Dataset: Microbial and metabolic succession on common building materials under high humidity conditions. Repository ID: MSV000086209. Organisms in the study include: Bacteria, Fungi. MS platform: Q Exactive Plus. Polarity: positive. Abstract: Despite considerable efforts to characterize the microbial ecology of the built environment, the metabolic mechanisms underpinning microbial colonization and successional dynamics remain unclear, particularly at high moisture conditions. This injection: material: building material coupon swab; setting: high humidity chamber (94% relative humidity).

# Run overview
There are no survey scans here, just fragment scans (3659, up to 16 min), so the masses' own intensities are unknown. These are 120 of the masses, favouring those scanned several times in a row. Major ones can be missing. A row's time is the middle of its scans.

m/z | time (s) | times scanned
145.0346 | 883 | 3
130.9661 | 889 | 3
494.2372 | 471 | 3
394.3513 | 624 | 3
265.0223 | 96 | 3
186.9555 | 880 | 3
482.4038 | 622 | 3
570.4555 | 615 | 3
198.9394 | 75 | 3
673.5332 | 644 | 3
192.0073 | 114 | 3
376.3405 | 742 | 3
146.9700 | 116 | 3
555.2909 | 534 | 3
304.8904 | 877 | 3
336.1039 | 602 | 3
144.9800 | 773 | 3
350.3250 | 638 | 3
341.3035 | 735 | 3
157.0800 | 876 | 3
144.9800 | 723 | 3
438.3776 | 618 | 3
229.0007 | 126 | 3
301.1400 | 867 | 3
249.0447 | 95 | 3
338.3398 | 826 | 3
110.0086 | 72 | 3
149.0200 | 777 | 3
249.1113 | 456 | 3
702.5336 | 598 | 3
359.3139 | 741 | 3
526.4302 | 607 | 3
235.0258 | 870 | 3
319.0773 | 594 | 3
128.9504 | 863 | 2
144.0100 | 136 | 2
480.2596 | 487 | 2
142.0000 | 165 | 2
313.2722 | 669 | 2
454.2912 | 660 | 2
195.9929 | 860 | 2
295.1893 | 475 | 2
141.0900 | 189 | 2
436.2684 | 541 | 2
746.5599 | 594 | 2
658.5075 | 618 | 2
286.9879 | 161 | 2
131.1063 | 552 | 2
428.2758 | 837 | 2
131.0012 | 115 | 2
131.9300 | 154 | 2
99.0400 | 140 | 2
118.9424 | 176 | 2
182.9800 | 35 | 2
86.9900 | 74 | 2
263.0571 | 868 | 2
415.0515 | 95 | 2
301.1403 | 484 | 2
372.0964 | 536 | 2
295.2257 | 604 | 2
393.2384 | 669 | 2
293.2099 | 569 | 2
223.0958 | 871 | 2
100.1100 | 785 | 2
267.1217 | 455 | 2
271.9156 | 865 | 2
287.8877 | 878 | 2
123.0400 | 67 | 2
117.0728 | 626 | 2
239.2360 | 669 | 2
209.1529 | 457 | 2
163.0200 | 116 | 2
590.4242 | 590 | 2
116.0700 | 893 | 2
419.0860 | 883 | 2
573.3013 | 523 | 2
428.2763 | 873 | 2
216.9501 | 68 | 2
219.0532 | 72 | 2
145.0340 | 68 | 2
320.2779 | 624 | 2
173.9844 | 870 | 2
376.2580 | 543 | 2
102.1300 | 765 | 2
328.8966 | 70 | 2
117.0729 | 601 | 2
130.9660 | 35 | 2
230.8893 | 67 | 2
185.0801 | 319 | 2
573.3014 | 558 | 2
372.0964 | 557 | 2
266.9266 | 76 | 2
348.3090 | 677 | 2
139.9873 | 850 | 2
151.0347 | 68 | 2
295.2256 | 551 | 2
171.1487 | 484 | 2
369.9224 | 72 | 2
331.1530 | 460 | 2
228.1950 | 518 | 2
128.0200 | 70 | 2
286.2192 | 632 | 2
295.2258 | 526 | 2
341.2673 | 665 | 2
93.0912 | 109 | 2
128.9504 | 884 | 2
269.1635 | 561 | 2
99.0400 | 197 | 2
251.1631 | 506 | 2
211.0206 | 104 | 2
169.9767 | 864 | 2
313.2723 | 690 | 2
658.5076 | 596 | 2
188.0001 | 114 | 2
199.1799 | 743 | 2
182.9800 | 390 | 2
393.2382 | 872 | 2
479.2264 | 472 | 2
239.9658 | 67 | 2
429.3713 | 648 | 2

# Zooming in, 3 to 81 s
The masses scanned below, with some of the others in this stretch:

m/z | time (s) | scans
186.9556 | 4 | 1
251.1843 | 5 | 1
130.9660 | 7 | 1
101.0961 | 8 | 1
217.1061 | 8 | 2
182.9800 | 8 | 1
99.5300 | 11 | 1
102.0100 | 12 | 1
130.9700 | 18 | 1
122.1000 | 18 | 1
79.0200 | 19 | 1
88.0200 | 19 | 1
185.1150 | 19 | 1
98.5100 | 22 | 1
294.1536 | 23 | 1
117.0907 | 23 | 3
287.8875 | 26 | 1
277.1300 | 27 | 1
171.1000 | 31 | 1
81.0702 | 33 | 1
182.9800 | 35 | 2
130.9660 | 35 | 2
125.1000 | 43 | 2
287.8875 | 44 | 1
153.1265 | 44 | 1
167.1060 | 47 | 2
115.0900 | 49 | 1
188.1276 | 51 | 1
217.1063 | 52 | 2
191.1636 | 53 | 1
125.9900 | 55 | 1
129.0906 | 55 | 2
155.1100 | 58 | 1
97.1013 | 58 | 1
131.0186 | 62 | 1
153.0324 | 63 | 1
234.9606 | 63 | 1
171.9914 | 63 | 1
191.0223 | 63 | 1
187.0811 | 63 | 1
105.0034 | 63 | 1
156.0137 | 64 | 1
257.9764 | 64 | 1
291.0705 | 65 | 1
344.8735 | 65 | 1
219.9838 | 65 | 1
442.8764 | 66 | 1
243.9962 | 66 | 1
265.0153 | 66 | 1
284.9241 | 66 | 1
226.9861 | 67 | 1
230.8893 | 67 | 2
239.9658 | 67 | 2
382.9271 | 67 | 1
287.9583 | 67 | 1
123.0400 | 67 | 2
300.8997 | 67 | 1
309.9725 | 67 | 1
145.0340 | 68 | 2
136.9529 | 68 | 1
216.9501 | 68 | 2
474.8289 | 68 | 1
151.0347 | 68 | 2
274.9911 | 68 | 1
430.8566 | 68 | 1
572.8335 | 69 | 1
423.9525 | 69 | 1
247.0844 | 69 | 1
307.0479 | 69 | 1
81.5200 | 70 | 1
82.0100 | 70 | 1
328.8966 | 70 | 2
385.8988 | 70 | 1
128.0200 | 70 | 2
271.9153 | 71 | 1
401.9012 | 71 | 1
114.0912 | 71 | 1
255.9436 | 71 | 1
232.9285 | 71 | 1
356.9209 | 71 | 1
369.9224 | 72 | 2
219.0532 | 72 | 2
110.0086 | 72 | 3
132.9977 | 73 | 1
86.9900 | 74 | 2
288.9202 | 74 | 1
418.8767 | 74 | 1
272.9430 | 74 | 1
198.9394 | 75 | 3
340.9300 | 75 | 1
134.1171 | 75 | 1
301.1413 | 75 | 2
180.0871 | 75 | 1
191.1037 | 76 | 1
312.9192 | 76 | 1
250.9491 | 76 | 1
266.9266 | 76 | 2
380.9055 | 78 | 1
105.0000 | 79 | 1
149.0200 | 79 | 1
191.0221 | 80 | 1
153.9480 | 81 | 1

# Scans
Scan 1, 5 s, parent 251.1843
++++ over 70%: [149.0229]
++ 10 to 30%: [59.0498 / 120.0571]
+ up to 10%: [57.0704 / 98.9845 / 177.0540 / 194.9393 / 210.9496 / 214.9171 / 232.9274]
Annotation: Best ion formula, uncertain: C12H27O5+. The call may need more than this one scan. Much of the strong signal is not assigned to this ion.

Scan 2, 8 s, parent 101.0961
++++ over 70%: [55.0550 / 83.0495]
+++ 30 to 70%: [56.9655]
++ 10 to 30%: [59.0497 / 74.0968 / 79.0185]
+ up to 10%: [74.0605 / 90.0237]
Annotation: Neutral losses: C3H6 to 59.0497, C2H6O to 55.0550. Best ion formula, uncertain: C6H13O+. This scan alone may not settle the call. Much of the strong signal is not assigned to this ion.

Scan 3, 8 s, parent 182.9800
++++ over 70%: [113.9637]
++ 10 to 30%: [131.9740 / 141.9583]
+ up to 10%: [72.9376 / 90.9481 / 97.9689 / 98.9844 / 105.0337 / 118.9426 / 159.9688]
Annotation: Reads as inorganic or metal-containing ion. Confidence 0.80.

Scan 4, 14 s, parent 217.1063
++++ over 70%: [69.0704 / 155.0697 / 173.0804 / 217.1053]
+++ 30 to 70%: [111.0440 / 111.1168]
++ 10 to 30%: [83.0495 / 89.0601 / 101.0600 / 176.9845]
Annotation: Assigned ions: 173.0804 C8H13O4+, 155.0697 C8H11O3+, 69.0704 C5H9+. Likely formula C10H16O5 ([M+H]+, ion C10H17O5+). Confidence 0.88.

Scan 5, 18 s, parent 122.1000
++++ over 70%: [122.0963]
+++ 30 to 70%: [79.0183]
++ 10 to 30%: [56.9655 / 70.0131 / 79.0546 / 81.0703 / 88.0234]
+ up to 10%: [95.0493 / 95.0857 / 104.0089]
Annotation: No formula scored well. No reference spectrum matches.

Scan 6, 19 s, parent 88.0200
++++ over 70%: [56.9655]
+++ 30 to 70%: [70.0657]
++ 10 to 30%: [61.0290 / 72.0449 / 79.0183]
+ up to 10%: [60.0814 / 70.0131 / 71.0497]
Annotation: No formula scored well. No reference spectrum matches.

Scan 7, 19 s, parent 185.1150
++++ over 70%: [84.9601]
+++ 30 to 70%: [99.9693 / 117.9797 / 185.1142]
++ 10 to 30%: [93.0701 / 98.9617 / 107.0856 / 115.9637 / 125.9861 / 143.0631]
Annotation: No formula scored well. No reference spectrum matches.

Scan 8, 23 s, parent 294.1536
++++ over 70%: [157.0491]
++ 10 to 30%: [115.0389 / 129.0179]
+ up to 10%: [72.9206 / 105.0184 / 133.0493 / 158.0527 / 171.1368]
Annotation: Peaks explained: 157.0491 C7H9O4+, 129.0179 C5H5O4+, 115.0389 C5H7O3+. [M+NH4]+ of C12H20O7, probably Triethyl citrate, CCOC(=O)CC(O)(CC(=O)OCC)C(=O)OCC. Confidence 0.88. Class: Carboxylic acids and derivatives.
Chance of each structure for C12H20O7 [M+NH4]+:
  Triethyl citrate, CCOC(=O)CC(O)(CC(=O)OCC)C(=O)OCC: 88%
  none of these: 12%

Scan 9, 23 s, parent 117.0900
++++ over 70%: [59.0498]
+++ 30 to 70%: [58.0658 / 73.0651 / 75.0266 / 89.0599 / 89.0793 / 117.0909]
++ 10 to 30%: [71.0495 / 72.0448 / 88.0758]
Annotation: Neutral losses: C2H4 to 89.0599, C2H6O to 71.0495. Fragments: 89.0599 C4H9O2+, 73.0651 C4H9O+, 71.0495 C4H7O+, 59.0498 C3H7O+. Composition C6H13O2+; not identified further. Much of the strong signal is not assigned to this ion.

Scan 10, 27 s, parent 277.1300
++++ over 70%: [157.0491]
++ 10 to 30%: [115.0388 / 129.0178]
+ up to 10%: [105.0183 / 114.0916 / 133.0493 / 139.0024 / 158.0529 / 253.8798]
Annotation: Small ions: 115.0388 C5H7O3+. Candidate ion formulas, none certain: C13H17N4O3+, score 0.08. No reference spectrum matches.

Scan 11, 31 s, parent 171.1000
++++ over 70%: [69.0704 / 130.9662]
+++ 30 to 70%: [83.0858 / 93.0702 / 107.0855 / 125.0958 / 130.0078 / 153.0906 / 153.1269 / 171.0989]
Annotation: Neutral losses: H2O to 153.0906, CH2O2 to 125.0958, CH2O2 + H2O to 107.0855. Small ions: 107.0855 C8H11+, 93.0702 C7H9+, 83.0858 C6H11+. No formula scored well. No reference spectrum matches.

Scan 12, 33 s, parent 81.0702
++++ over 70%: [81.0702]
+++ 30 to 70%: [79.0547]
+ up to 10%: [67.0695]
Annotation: Best ion formula, uncertain: C6H9+.

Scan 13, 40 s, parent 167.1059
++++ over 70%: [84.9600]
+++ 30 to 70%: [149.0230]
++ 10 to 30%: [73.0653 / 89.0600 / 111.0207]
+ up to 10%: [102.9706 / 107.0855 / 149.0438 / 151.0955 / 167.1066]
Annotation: Neutral losses: C6H6 to 89.0600. Assigned product ions: 107.0855 C8H11+, 73.0653 C4H9O+. Likely formula C10H14O2 ([M+H]+, ion C10H15O2+). Much of the strong signal is not assigned to this ion.

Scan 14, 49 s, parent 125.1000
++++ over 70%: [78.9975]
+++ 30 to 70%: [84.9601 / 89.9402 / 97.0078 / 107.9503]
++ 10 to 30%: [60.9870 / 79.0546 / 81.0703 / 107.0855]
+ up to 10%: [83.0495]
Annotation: No formula scored well. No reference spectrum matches.

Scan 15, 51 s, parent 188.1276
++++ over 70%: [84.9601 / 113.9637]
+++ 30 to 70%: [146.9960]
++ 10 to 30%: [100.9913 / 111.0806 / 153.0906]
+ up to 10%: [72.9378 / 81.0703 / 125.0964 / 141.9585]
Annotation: Neutral losses: H2O + NH3 to 153.0906. Fragment formulas: 153.0906 C9H13O2+, 111.0806 C7H11O+. Likely formula C9H14O3 ([M+NH4]+, ion C9H18NO3+). Much of the strong signal is not assigned to this ion.

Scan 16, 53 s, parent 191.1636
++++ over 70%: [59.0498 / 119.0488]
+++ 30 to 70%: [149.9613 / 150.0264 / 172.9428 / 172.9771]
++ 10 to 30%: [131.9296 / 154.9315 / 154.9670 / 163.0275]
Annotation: Best ion formula, uncertain: C10H23O3+. Much of the strong signal is not assigned to this ion.

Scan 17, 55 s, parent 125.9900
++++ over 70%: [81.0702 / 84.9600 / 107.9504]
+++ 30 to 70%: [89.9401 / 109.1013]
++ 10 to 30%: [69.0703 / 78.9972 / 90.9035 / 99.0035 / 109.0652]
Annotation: Reads as inorganic or metal-containing ion. This scan alone may not settle the call. Confidence 0.78.

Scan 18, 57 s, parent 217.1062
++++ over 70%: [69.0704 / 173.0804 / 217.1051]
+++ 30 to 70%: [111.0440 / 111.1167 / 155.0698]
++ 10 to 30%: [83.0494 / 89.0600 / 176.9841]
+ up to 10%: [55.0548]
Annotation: Small ions: 111.1167 C8H15+, 89.0600 C4H9O2+, 83.0494 C5H7O+, 69.0704 C5H9+, 55.0548 C4H7+. Possible markers: 89.0600 (polyethylene glycol unit). Candidate ion formulas, none certain: C10H17O5+, score 0.85. Top candidate: [M+H]+ of C10H16O5. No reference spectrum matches.

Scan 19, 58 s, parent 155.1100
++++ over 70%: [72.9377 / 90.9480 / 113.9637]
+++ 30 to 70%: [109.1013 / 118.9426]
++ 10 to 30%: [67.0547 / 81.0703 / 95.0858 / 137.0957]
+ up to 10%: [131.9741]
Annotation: No formula scored well. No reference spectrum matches.

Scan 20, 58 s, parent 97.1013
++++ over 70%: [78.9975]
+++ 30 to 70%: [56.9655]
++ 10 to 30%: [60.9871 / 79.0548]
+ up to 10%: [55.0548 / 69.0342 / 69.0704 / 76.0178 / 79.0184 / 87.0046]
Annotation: Best ion formula, uncertain: C7H13+. The call may need more than this one scan. Much of the strong signal is not assigned to this ion.

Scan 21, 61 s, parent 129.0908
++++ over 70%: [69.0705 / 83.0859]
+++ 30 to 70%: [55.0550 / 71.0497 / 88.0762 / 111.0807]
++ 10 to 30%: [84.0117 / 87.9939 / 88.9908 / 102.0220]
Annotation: Neutral losses: H2O to 111.0807, CH2O2 to 83.0859, C2H4O2 to 69.0705. Likely formula C7H12O2 ([M+H]+, ion C7H13O2+). This scan alone may not settle the call. Confidence 0.88.

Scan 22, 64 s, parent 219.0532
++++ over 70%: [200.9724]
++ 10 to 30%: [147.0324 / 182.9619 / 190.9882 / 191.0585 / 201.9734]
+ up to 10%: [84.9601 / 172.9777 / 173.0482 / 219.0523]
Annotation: Likely calcium adduct ion: CaC8H14NO2Na+. This scan alone may not settle the call. Confidence 0.72.

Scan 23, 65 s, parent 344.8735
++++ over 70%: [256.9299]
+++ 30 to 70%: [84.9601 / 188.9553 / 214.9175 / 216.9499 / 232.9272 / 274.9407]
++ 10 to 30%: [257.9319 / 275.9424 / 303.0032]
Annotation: Reads as inorganic or metal-containing ion. Confidence 0.80.

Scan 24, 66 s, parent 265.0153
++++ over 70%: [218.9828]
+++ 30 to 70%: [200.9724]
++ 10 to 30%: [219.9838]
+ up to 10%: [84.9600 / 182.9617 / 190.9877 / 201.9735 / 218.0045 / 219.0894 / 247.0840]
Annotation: Reads as inorganic or metal-containing ion. Confidence 0.80.

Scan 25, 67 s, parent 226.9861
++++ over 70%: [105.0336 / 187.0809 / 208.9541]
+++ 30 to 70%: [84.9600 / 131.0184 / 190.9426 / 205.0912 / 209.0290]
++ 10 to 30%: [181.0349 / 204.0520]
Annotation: No formula scored well. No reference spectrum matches.

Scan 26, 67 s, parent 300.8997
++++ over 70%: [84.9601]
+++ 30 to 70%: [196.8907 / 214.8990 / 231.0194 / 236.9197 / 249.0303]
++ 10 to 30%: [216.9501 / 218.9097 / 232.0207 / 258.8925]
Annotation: Reads as inorganic or metal-containing ion. Confidence 0.80.

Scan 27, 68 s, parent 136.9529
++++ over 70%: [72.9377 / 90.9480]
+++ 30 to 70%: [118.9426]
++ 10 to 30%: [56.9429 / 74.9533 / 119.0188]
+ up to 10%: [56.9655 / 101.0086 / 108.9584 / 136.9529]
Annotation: Reads as inorganic or metal-containing ion. Confidence 0.80.

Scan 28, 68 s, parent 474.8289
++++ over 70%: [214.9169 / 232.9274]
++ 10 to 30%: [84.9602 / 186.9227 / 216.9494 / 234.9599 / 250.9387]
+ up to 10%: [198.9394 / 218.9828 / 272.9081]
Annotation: Reads as inorganic or metal-containing ion. Confidence 0.80.

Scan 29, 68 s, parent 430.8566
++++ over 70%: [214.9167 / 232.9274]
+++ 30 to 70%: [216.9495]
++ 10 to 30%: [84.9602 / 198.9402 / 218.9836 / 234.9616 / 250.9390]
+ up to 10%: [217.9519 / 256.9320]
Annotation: Reads as inorganic or metal-containing ion. Confidence 0.80.

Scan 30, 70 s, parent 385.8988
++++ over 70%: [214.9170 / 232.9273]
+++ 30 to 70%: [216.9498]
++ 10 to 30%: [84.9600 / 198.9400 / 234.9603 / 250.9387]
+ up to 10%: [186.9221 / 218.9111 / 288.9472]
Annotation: Reads as inorganic or metal-containing ion. Confidence 0.80.

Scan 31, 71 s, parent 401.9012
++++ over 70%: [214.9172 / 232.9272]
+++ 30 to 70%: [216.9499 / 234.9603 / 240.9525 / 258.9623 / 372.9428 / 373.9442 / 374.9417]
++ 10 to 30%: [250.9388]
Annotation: Reads as inorganic or metal-containing ion. Confidence 0.80.

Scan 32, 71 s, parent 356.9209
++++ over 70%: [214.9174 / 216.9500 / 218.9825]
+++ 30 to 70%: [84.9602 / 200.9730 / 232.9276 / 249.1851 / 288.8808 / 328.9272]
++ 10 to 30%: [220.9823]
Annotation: Reads as inorganic or metal-containing ion. Confidence 0.80.

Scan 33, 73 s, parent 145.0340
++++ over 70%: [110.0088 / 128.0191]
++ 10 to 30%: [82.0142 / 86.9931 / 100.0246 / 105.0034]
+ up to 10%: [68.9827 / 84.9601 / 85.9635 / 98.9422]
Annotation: Likely magnesium adduct ion: MgC4H9O4+. Confidence 0.59.

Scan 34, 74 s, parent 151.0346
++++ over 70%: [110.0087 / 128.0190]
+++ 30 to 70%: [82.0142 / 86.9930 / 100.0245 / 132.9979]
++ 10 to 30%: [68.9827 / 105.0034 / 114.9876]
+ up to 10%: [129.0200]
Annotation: Likely magnesium adduct ion: MgC5H7N2O2+. This scan alone may not settle the call. Confidence 0.73.

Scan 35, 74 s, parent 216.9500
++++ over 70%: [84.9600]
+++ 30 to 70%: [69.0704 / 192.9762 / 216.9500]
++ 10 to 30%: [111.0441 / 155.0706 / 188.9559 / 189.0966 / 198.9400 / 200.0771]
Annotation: Reads as inorganic or metal-containing ion. This scan alone may not settle the call. Confidence 0.78.

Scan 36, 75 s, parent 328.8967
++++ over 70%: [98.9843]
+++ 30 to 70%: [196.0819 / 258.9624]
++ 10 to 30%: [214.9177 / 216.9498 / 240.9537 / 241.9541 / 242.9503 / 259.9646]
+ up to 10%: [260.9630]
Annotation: Reads as inorganic or metal-containing ion. Confidence 0.80.

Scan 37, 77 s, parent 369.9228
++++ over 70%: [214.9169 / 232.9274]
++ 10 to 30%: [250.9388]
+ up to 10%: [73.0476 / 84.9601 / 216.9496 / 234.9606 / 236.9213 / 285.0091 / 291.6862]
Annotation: Reads as inorganic or metal-containing ion. Confidence 0.80.

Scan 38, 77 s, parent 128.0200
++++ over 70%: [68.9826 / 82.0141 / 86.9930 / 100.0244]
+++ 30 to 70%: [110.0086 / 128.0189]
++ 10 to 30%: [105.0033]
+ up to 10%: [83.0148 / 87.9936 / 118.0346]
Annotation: Likely magnesium adduct ion: MgC3H6NO3+. Confidence 0.56.

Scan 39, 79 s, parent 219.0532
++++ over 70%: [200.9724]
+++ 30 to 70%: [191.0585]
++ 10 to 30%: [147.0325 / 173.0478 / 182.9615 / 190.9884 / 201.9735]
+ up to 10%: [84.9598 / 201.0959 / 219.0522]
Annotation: Likely calcium adduct ion: CaC8H14NO2Na+. This scan alone may not settle the call. Confidence 0.72.

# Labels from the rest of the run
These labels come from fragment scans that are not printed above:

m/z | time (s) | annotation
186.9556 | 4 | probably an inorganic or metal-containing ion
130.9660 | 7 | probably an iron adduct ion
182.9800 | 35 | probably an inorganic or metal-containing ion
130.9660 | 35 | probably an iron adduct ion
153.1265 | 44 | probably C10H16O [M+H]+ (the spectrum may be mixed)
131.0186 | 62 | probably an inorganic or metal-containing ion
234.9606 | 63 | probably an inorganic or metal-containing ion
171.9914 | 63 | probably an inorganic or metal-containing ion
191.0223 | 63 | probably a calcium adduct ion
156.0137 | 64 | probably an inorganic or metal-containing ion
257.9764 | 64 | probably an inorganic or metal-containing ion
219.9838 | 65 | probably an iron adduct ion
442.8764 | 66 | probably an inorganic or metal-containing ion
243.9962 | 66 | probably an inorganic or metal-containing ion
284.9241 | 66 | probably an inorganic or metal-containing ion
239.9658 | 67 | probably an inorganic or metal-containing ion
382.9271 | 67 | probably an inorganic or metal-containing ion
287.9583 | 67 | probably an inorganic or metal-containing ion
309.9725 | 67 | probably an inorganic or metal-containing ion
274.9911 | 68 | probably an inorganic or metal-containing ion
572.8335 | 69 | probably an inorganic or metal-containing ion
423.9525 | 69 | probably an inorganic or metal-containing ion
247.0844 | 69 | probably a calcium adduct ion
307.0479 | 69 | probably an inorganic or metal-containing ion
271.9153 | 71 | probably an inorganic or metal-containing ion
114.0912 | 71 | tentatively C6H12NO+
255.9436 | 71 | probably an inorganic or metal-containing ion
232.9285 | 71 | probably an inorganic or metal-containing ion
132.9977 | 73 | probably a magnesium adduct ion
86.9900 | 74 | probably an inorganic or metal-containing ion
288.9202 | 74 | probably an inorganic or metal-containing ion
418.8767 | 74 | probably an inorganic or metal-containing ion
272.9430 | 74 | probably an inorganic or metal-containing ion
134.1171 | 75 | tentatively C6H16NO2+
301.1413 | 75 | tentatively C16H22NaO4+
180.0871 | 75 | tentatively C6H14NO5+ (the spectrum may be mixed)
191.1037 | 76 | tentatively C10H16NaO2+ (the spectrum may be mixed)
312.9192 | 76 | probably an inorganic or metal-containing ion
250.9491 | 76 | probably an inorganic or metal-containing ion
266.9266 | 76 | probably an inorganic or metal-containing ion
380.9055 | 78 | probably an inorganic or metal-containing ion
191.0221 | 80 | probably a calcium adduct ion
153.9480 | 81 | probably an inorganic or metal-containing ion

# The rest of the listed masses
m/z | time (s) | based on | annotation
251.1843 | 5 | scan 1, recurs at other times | tentatively C12H27O5+ (the spectrum may be mixed) (perhaps background, or a peak's tail)
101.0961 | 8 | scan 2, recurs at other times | tentatively C6H13O+ (the spectrum may be mixed) (perhaps background, or a peak's tail)
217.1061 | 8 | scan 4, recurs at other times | probably C10H16O5 [M+H]+ (perhaps background, or a peak's tail)
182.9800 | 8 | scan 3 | probably an inorganic or metal-containing ion
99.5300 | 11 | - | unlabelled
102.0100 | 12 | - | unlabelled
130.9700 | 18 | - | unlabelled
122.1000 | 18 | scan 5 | unlabelled
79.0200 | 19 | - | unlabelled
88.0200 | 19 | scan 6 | unlabelled
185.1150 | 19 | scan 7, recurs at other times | unlabelled (perhaps background, or a peak's tail)
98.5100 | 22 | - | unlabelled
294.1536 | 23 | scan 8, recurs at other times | likely Triethyl citrate, C12H20O7 [M+NH4]+, usually a lab contaminant (perhaps background, or a peak's tail)
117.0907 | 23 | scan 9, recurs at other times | probably C6H13O2+ (the spectrum may be mixed) (perhaps background, or a peak's tail)
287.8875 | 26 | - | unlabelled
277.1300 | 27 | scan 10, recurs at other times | unlabelled (perhaps background, or a peak's tail)
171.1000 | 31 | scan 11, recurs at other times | unlabelled (perhaps background, or a peak's tail)
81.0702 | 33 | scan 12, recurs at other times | tentatively C6H9+ (perhaps background, or a peak's tail)
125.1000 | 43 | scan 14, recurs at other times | unlabelled (perhaps background, or a peak's tail)
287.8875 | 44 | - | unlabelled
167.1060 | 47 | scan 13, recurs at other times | probably C10H14O2 [M+H]+ (the spectrum may be mixed) (perhaps background, or a peak's tail)
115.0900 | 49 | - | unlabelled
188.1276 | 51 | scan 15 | probably C9H14O3 [M+NH4]+ (the spectrum may be mixed)
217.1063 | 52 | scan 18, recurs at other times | unlabelled (perhaps background, or a peak's tail)
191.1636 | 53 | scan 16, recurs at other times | tentatively C10H23O3+ (the spectrum may be mixed) (perhaps background, or a peak's tail)
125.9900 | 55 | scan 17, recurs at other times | probably an inorganic or metal-containing ion (perhaps background, or a peak's tail)
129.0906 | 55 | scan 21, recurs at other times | probably C7H12O2 [M+H]+ (perhaps background, or a peak's tail)
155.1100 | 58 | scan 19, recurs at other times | unlabelled (perhaps background, or a peak's tail)
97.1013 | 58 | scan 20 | tentatively C7H13+ (the spectrum may be mixed)
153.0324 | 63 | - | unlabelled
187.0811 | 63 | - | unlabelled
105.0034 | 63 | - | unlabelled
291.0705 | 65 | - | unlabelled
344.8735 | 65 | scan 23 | probably an inorganic or metal-containing ion
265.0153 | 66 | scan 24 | probably an inorganic or metal-containing ion
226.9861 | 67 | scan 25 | unlabelled
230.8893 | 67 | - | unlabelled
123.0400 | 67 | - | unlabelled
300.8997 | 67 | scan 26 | probably an inorganic or metal-containing ion
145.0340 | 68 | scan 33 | probably a magnesium adduct ion
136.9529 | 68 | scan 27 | probably an inorganic or metal-containing ion
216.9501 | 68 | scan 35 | probably an inorganic or metal-containing ion
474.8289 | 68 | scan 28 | probably an inorganic or metal-containing ion
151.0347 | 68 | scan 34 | probably a magnesium adduct ion
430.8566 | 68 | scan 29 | probably an inorganic or metal-containing ion
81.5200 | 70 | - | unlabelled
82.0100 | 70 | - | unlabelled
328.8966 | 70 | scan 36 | probably an inorganic or metal-containing ion
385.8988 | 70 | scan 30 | probably an inorganic or metal-containing ion
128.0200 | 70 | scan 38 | probably a magnesium adduct ion
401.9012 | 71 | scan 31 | probably an inorganic or metal-containing ion
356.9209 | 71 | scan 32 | probably an inorganic or metal-containing ion
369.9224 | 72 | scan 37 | probably an inorganic or metal-containing ion
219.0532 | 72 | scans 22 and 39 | probably a calcium adduct ion
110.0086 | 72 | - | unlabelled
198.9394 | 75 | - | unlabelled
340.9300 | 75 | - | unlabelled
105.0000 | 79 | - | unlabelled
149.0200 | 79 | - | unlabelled